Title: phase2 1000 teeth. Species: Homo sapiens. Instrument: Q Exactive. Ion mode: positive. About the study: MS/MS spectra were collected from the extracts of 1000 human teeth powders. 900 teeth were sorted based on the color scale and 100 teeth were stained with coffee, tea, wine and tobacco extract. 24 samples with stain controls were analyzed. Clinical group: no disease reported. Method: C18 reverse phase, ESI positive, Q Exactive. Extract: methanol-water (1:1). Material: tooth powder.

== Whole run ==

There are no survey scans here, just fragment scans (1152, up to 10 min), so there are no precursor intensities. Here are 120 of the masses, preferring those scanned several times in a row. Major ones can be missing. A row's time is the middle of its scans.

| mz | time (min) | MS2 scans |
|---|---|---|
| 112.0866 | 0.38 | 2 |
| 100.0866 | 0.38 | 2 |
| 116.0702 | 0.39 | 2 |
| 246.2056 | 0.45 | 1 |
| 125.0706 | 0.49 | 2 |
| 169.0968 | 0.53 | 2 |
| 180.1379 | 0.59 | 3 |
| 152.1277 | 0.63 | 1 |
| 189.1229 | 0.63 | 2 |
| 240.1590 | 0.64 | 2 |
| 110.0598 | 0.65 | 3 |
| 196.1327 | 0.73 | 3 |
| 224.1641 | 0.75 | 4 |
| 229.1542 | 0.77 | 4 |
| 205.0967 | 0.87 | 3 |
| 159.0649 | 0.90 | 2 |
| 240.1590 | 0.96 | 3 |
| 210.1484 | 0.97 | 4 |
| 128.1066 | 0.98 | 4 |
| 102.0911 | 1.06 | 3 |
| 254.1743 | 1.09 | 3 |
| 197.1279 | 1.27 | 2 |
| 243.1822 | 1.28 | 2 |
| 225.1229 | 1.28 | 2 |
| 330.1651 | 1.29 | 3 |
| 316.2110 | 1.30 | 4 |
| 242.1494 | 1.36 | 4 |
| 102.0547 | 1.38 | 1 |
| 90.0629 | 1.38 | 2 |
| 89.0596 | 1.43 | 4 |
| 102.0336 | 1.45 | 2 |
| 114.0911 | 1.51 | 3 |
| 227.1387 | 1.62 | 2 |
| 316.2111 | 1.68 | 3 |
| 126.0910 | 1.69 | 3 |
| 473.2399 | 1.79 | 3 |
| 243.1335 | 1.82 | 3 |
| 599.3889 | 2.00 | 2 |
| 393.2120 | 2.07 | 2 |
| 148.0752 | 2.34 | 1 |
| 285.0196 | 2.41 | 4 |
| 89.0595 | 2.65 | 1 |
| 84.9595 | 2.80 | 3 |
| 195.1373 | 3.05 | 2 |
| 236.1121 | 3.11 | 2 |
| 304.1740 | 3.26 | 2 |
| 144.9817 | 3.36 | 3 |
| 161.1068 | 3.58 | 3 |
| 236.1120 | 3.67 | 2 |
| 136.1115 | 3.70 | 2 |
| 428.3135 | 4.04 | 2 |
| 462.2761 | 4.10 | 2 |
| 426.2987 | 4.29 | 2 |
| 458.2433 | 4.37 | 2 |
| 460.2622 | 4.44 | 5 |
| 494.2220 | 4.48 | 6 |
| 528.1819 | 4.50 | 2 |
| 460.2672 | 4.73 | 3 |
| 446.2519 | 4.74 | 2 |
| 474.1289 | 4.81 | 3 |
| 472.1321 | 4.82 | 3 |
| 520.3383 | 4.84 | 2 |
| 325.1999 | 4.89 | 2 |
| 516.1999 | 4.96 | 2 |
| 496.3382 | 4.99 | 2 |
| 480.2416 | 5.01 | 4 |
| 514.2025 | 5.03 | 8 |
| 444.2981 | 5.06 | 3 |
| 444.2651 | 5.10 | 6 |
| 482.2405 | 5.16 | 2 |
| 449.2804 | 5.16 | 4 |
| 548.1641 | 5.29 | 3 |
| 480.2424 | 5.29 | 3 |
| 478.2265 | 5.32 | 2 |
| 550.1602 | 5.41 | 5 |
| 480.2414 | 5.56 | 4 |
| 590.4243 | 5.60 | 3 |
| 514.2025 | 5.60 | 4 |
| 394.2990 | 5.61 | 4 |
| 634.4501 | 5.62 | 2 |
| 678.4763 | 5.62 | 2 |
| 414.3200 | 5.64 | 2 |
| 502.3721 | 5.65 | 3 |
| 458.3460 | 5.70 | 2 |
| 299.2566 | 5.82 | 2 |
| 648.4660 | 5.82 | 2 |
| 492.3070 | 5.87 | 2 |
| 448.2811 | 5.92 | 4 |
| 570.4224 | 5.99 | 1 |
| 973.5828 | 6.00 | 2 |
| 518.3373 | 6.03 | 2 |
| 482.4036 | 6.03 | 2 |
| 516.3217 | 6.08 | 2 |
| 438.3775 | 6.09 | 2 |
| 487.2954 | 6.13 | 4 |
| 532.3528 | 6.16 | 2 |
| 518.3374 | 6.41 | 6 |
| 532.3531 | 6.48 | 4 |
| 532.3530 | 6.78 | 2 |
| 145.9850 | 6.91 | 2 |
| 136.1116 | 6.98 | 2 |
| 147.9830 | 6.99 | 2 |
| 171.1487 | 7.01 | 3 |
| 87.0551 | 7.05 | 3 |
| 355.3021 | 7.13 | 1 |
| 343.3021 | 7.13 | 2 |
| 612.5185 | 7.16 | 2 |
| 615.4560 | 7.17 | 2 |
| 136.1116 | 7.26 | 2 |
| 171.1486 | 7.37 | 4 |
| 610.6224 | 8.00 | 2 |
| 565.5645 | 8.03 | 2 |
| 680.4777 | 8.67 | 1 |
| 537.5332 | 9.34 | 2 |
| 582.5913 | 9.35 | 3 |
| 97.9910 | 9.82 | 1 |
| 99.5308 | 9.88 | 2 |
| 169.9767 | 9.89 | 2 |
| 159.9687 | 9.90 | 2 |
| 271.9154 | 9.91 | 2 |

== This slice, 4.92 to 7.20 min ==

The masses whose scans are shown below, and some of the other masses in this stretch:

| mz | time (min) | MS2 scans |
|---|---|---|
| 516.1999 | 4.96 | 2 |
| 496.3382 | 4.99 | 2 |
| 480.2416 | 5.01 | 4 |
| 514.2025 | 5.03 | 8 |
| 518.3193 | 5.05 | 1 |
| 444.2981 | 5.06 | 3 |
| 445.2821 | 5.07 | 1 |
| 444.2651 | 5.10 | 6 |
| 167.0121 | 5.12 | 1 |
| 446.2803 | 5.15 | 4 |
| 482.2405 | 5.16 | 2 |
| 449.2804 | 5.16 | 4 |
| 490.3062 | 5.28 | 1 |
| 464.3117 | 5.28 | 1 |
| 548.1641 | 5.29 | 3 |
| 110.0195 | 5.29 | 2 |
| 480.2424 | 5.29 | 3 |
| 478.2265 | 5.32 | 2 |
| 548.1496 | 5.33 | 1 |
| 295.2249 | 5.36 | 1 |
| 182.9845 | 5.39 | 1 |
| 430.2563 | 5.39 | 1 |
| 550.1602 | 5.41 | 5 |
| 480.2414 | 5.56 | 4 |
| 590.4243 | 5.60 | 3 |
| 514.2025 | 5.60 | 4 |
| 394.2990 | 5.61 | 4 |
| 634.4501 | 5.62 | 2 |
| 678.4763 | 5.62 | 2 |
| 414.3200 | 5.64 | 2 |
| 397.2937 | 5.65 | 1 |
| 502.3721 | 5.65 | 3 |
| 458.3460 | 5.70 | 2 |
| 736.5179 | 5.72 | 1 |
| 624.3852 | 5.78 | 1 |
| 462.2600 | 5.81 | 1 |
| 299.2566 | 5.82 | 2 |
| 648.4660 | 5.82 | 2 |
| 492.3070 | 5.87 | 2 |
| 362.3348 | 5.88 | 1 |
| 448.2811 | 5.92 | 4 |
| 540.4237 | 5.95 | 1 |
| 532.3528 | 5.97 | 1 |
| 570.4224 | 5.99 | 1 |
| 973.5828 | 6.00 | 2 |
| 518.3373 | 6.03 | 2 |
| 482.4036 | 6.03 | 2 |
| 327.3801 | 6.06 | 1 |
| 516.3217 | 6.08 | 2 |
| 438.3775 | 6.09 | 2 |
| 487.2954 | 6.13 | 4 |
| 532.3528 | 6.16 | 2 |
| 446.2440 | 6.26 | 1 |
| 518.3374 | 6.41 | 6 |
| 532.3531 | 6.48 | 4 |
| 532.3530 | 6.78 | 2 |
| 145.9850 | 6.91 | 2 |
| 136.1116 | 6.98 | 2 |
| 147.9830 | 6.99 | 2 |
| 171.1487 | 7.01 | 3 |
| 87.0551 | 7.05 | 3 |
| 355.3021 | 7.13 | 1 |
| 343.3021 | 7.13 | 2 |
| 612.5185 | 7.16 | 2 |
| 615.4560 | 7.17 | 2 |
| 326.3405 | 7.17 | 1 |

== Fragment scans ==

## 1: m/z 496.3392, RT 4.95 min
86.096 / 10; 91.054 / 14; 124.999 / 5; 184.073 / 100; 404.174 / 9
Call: lysophosphatidylcholine; LPC 16:0; C24H50NO7P; [M+H]+.
Peak assignments:
m/z 184.073 C5H15NO4P+
m/z 124.999 C2H6O4P+
m/z 91.054 C7H7+
m/z 86.096 C5H12N+

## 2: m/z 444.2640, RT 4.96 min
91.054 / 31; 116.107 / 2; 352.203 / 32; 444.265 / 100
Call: Fragments with one fitting formula: 116.107 C6H14NO+, 91.054 C7H7+. Commonly read as 91.054 (benzyl or tropylium), though other structures fit. Tentative formulas, best first: C26H39NO3P+ 0.23; C27H39ClNO2+ 0.09. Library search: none.

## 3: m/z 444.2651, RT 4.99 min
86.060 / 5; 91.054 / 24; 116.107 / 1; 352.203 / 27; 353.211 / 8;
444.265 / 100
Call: Fragments with one fitting formula: 91.054 C7H7+, 86.060 C4H8NO+. Commonly read as 91.054 (benzyl or tropylium), though other structures fit. Tentative formulas, best first: C27H39ClNO2+ 0.20. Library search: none.

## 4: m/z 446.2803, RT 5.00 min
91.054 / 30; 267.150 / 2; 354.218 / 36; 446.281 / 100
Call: [M]+ of C27H41ClNO2; best candidate, uncertain: Strepthonium A, CC(C)(C)CC(C)(C)c1ccc(OCCOCC[N+](C)(C)Cc2ccccc2)c(Cl)c1.
Peak assignments:
m/z 446.281 C27H41ClNO2+ precursor
m/z 354.218 C20H33ClNO2+
m/z 267.150 C16H24ClO+
m/z 91.054 C7H7+
Candidates for C27H41ClNO2 [M]+, with the chance of each:
Strepthonium A, CC(C)(C)CC(C)(C)c1ccc(OCCOCC[N+](C)(C)Cc2ccccc2)c(Cl)c1: 0.65
something else: 0.35

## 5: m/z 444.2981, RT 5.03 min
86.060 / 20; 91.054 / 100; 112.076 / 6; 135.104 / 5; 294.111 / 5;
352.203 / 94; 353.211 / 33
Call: Fragments with one fitting formula: 112.076 C6H10NO+, 91.054 C7H7+, 86.060 C4H8NO+. Commonly read as 91.054 (benzyl or tropylium), though other structures fit. No formula scored well. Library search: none.

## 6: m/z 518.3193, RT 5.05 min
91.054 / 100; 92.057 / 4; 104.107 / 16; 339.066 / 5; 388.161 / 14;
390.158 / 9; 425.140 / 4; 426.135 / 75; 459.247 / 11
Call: Comes out with scan 1, and the two masses fit one molecule, C24H50NO7P, as [M+H]+ there and [M+Na]+ here. A weak lead: LPC 16:0, C24H50NO7P, [M+Na]+. A better scan would help confirm this.
Peak assignments:
m/z 459.247 C21H41NaO7P+
m/z 104.107 C5H14NO+
m/z 91.054 C7H7+

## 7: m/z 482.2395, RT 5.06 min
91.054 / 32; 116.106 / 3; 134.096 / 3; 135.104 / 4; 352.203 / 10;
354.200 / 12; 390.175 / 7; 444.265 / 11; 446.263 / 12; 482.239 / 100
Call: Mass differences fit HCl to 446.263. Fragments with one fitting formula: 134.096 C9H12N+, 116.106 C6H14NO+, 91.054 C7H7+. Commonly read as 91.054 (benzyl or tropylium), though other structures fit. No formula scored well. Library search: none.

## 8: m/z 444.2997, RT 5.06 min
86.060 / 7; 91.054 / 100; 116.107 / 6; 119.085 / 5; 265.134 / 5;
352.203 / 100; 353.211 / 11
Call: Fragments with one fitting formula: 116.107 C6H14NO+, 91.054 C7H7+, 86.060 C4H8NO+. Commonly read as 91.054 (benzyl or tropylium), though other structures fit. No formula scored well. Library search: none.

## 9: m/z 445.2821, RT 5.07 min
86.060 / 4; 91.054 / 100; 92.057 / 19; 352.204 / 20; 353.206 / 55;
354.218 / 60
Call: Fragments with one fitting formula: 91.054 C7H7+. Commonly read as 91.054 (benzyl or tropylium), though other structures fit. Tentative formulas, best first: C22H42N2O5P+ 0.12. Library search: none.

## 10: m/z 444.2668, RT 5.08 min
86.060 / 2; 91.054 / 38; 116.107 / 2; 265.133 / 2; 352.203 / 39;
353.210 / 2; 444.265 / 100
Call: Fragments with one fitting formula: 116.107 C6H14NO+, 91.054 C7H7+, 86.060 C4H8NO+. Commonly read as 91.054 (benzyl or tropylium), though other structures fit. No formula scored well. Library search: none.

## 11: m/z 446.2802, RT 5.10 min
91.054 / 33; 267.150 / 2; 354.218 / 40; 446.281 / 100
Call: [M]+ of C27H41ClNO2; best candidate, uncertain: Strepthonium A, CC(C)(C)CC(C)(C)c1ccc(OCCOCC[N+](C)(C)Cc2ccccc2)c(Cl)c1.
Peak assignments:
m/z 446.281 C27H41ClNO2+ precursor
m/z 354.218 C20H33ClNO2+
m/z 267.150 C16H24ClO+
m/z 91.054 C7H7+
Candidates for C27H41ClNO2 [M]+, with the chance of each:
Strepthonium A, CC(C)(C)CC(C)(C)c1ccc(OCCOCC[N+](C)(C)Cc2ccccc2)c(Cl)c1: 0.65
something else: 0.35

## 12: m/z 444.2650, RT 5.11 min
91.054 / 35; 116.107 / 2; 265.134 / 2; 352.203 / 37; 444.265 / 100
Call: Fragments with one fitting formula: 116.107 C6H14NO+, 91.054 C7H7+. Commonly read as 91.054 (benzyl or tropylium), though other structures fit. Tentative formulas, best first: C27H39ClNO2+ 0.26. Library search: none.

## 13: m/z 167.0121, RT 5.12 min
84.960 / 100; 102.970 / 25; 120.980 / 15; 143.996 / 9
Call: Reads as inorganic or metal-containing ion.

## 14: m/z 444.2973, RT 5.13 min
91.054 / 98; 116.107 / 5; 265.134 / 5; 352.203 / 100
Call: Fragments with one fitting formula: 116.107 C6H14NO+, 91.054 C7H7+. Commonly read as 91.054 (benzyl or tropylium), though other structures fit. No formula scored well. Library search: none.

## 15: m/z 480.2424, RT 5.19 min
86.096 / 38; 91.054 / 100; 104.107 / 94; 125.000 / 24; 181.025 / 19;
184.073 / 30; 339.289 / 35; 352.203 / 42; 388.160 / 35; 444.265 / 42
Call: Mass differences fit HCl to 444.265. Fragments with one fitting formula: 104.107 C5H14NO+, 91.054 C7H7+, 86.096 C5H12N+. Commonly read as 104.107 (choline), 91.054 (benzyl or tropylium), though other structures fit. No formula scored well. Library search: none.

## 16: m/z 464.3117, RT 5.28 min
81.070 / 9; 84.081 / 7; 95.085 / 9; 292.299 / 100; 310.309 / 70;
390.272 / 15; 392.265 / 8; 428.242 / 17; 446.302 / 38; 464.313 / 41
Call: [M+H]+ of LPE O-18:2, C23H46NO6P.
Peak assignments:
m/z 464.313 C23H47NO6P+ precursor
m/z 446.302 C23H45NO5P+
m/z 310.309 C20H40NO+
m/z 292.299 C20H38N+
m/z 95.085 C7H11+
m/z 84.081 C5H10N+
m/z 81.070 C6H9+

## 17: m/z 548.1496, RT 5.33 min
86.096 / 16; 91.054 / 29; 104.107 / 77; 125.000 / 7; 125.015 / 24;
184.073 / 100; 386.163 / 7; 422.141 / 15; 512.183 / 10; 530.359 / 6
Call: Fragments with one fitting formula: 104.107 C5H14NO+, 91.054 C7H7+, 86.096 C5H12N+. Commonly read as 104.107 (choline), 91.054 (benzyl or tropylium), though other structures fit. No formula scored well. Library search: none.

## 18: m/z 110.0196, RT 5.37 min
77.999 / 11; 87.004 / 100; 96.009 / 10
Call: Reads as inorganic or metal-containing ion.

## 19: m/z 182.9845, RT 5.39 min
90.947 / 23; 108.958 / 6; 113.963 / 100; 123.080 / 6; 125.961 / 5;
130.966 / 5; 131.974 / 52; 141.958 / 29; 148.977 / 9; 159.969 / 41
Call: Likely iron adduct ion: FeC5H7N2O2+.

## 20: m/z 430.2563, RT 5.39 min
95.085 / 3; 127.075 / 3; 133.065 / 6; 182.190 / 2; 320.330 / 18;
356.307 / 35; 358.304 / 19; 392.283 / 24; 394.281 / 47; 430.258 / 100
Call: Tentative composition C25H36NO5+. A better scan would help confirm this. Some main peaks are unassigned, so the spectrum may be mixed.

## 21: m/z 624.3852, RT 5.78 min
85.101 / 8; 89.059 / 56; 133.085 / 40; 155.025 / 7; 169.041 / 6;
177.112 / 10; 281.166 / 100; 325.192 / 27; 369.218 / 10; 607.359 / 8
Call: Precursor ion composition C30H59NO10P+; no structure assigned.
Peak assignments:
m/z 607.359 C30H56O10P+
m/z 325.192 C18H30O3P+
m/z 177.112 C8H17O4+
m/z 133.085 C6H13O3+
m/z 89.059 C4H9O2+
m/z 85.101 C6H13+

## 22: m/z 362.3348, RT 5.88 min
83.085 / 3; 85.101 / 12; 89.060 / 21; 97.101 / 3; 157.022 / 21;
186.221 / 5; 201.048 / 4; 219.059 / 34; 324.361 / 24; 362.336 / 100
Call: Fragments with one fitting formula: 97.101 C7H13+, 89.060 C4H9O2+, 85.101 C6H13+, 83.085 C6H11+. Commonly read as 89.060 (polyethylene glycol unit), though other structures fit. No formula scored well. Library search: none.

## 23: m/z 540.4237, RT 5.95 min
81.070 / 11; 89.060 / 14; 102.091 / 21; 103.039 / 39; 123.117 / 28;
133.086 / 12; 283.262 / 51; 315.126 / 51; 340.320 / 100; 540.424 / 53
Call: Tentative composition C31H58NO6+.
Peak assignments:
m/z 540.424 C31H58NO6+ precursor
m/z 340.320 C21H42NO2+
m/z 283.262 C18H35O2+
m/z 123.117 C9H15+
m/z 103.039 C4H7O3+
m/z 102.091 C5H12NO+
m/z 81.070 C6H9+

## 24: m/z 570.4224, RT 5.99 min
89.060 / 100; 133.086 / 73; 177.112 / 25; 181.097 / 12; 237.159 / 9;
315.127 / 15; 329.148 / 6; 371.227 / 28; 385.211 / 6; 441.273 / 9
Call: Likely formula C28H56O10 ([M+NH4]+, ion C28H60NO10+).
Peak assignments:
m/z 371.227 C16H35O9+
m/z 315.127 C11H23O10+
m/z 177.112 C8H17O4+
m/z 133.086 C6H13O3+
m/z 89.060 C4H9O2+

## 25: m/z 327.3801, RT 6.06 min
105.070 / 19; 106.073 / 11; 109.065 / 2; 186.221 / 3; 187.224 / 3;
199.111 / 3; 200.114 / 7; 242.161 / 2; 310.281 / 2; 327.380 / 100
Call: Fragments with one fitting formula: 109.065 C7H9O+, 105.070 C8H9+. No formula scored well. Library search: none.

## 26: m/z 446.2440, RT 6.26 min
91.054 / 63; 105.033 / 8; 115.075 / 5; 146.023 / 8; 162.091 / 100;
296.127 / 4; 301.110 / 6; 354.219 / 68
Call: Tentative formulas, best first: C25H37NO4P+ 0.82. If right, neutral C25H36NO4P, [M+H]+. Assuming C25H37NO4P+: assigned product ions: 354.219 C19H33NO3P+, 162.091 C10H12NO+, 105.033 C7H5O+, 91.054 C7H7+. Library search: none.

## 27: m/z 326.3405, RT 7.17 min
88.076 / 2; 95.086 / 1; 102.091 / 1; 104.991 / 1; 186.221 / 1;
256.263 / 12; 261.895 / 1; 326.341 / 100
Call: Likely formula C21H43NO ([M+H]+, ion C21H44NO+).
Peak assignments:
m/z 326.341 C21H44NO+ precursor
m/z 256.263 C16H34NO+
m/z 186.221 C12H28N+
m/z 102.091 C5H12NO+
m/z 95.086 C7H11+
m/z 88.076 C4H10NO+

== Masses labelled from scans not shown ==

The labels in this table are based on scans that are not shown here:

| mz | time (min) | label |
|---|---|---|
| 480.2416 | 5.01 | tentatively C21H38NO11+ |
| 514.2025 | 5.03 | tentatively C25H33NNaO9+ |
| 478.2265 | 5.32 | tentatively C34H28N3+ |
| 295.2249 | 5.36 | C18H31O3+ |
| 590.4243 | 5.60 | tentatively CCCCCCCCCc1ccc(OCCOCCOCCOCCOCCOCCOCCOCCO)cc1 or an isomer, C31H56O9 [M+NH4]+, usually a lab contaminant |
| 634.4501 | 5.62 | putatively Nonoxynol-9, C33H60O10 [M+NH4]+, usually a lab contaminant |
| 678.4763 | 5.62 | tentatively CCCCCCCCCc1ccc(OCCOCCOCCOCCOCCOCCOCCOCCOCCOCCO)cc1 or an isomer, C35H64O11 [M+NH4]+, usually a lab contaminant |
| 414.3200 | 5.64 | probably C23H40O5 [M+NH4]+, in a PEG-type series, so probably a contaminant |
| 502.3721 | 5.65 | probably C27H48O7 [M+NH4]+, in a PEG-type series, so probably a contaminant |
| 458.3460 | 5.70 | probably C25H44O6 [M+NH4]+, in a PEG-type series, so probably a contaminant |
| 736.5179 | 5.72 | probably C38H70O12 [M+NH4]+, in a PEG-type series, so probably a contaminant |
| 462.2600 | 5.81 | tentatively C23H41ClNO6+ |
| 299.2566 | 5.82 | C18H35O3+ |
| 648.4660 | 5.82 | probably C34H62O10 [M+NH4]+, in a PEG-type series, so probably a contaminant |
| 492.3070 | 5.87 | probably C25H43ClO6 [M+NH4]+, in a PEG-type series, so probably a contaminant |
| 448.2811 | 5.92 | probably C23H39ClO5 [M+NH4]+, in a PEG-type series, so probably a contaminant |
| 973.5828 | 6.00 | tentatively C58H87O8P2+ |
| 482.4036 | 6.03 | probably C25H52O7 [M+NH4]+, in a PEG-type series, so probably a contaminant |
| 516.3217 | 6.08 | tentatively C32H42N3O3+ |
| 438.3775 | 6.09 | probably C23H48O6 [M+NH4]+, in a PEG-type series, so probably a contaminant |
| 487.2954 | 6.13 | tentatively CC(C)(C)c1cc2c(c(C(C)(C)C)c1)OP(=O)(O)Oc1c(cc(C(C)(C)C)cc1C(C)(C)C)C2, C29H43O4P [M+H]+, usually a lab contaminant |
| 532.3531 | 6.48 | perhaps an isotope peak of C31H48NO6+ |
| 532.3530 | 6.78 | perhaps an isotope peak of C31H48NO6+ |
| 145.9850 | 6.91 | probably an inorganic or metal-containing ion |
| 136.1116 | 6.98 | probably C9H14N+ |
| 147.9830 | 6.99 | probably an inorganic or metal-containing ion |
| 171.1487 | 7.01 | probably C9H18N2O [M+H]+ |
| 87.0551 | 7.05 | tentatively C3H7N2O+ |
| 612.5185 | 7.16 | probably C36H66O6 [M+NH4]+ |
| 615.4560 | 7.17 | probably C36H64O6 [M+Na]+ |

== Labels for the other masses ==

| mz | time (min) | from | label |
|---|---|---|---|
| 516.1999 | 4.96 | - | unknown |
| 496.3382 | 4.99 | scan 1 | LPC 16:0, C24H50NO7P [M+H]+ |
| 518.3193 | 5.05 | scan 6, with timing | probably [M+Na]+ of the molecule that gives 496.3382 (LPC 16:0) |
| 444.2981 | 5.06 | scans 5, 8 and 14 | unknown |
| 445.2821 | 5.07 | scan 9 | unknown |
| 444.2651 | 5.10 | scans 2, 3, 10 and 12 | unknown |
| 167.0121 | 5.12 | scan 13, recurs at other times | probably an inorganic or metal-containing ion (perhaps background, or a peak's tail) |
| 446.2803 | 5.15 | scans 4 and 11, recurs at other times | tentatively Strepthonium A, C27H41ClNO2 [M]+ (perhaps background, or a peak's tail) |
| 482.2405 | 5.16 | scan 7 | unknown |
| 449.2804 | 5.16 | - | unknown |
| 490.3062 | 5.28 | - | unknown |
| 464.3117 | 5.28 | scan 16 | LPE O-18:2, C23H46NO6P [M+H]+ |
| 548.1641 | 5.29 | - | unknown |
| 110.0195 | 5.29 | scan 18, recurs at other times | probably an inorganic or metal-containing ion (perhaps background, or a peak's tail) |
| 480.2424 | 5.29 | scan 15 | unknown |
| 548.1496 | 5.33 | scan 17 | unknown |
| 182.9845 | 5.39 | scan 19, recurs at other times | probably an iron adduct ion (perhaps background, or a peak's tail) |
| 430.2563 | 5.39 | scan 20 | tentatively C25H36NO5+ (the spectrum may be mixed) |
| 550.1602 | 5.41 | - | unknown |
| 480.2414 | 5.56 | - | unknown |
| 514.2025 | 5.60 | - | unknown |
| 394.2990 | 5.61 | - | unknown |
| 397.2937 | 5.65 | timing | probably [M+H]+ of the molecule that gives 414.3200 (C23H40O5), in a PEG-type series, so probably a contaminant |
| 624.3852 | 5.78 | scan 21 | C30H59NO10P+, in a PEG-type series, so probably a contaminant |
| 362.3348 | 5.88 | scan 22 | unknown |
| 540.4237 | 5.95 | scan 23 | tentatively C31H58NO6+ |
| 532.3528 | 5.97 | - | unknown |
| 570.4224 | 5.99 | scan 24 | probably C28H56O10 [M+NH4]+ |
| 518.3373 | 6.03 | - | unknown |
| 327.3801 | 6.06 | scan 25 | unknown |
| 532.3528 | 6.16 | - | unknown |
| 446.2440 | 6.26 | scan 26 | unknown |
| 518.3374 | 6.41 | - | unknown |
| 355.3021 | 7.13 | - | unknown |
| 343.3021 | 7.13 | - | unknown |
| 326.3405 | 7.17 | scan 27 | probably C21H43NO [M+H]+ |

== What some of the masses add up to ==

- At 4.99 min, 2 masses probably come from one molecule, LPC 16:0 (C24H50NO7P): 496.3382 [M+H]+ and 518.3193 [M+Na]+.
- At 5.64 min, 2 masses probably come from one molecule, C23H40O5, in a PEG-type series, so probably a contaminant: 414.3200 [M+NH4]+ and 397.2937 [M+H]+.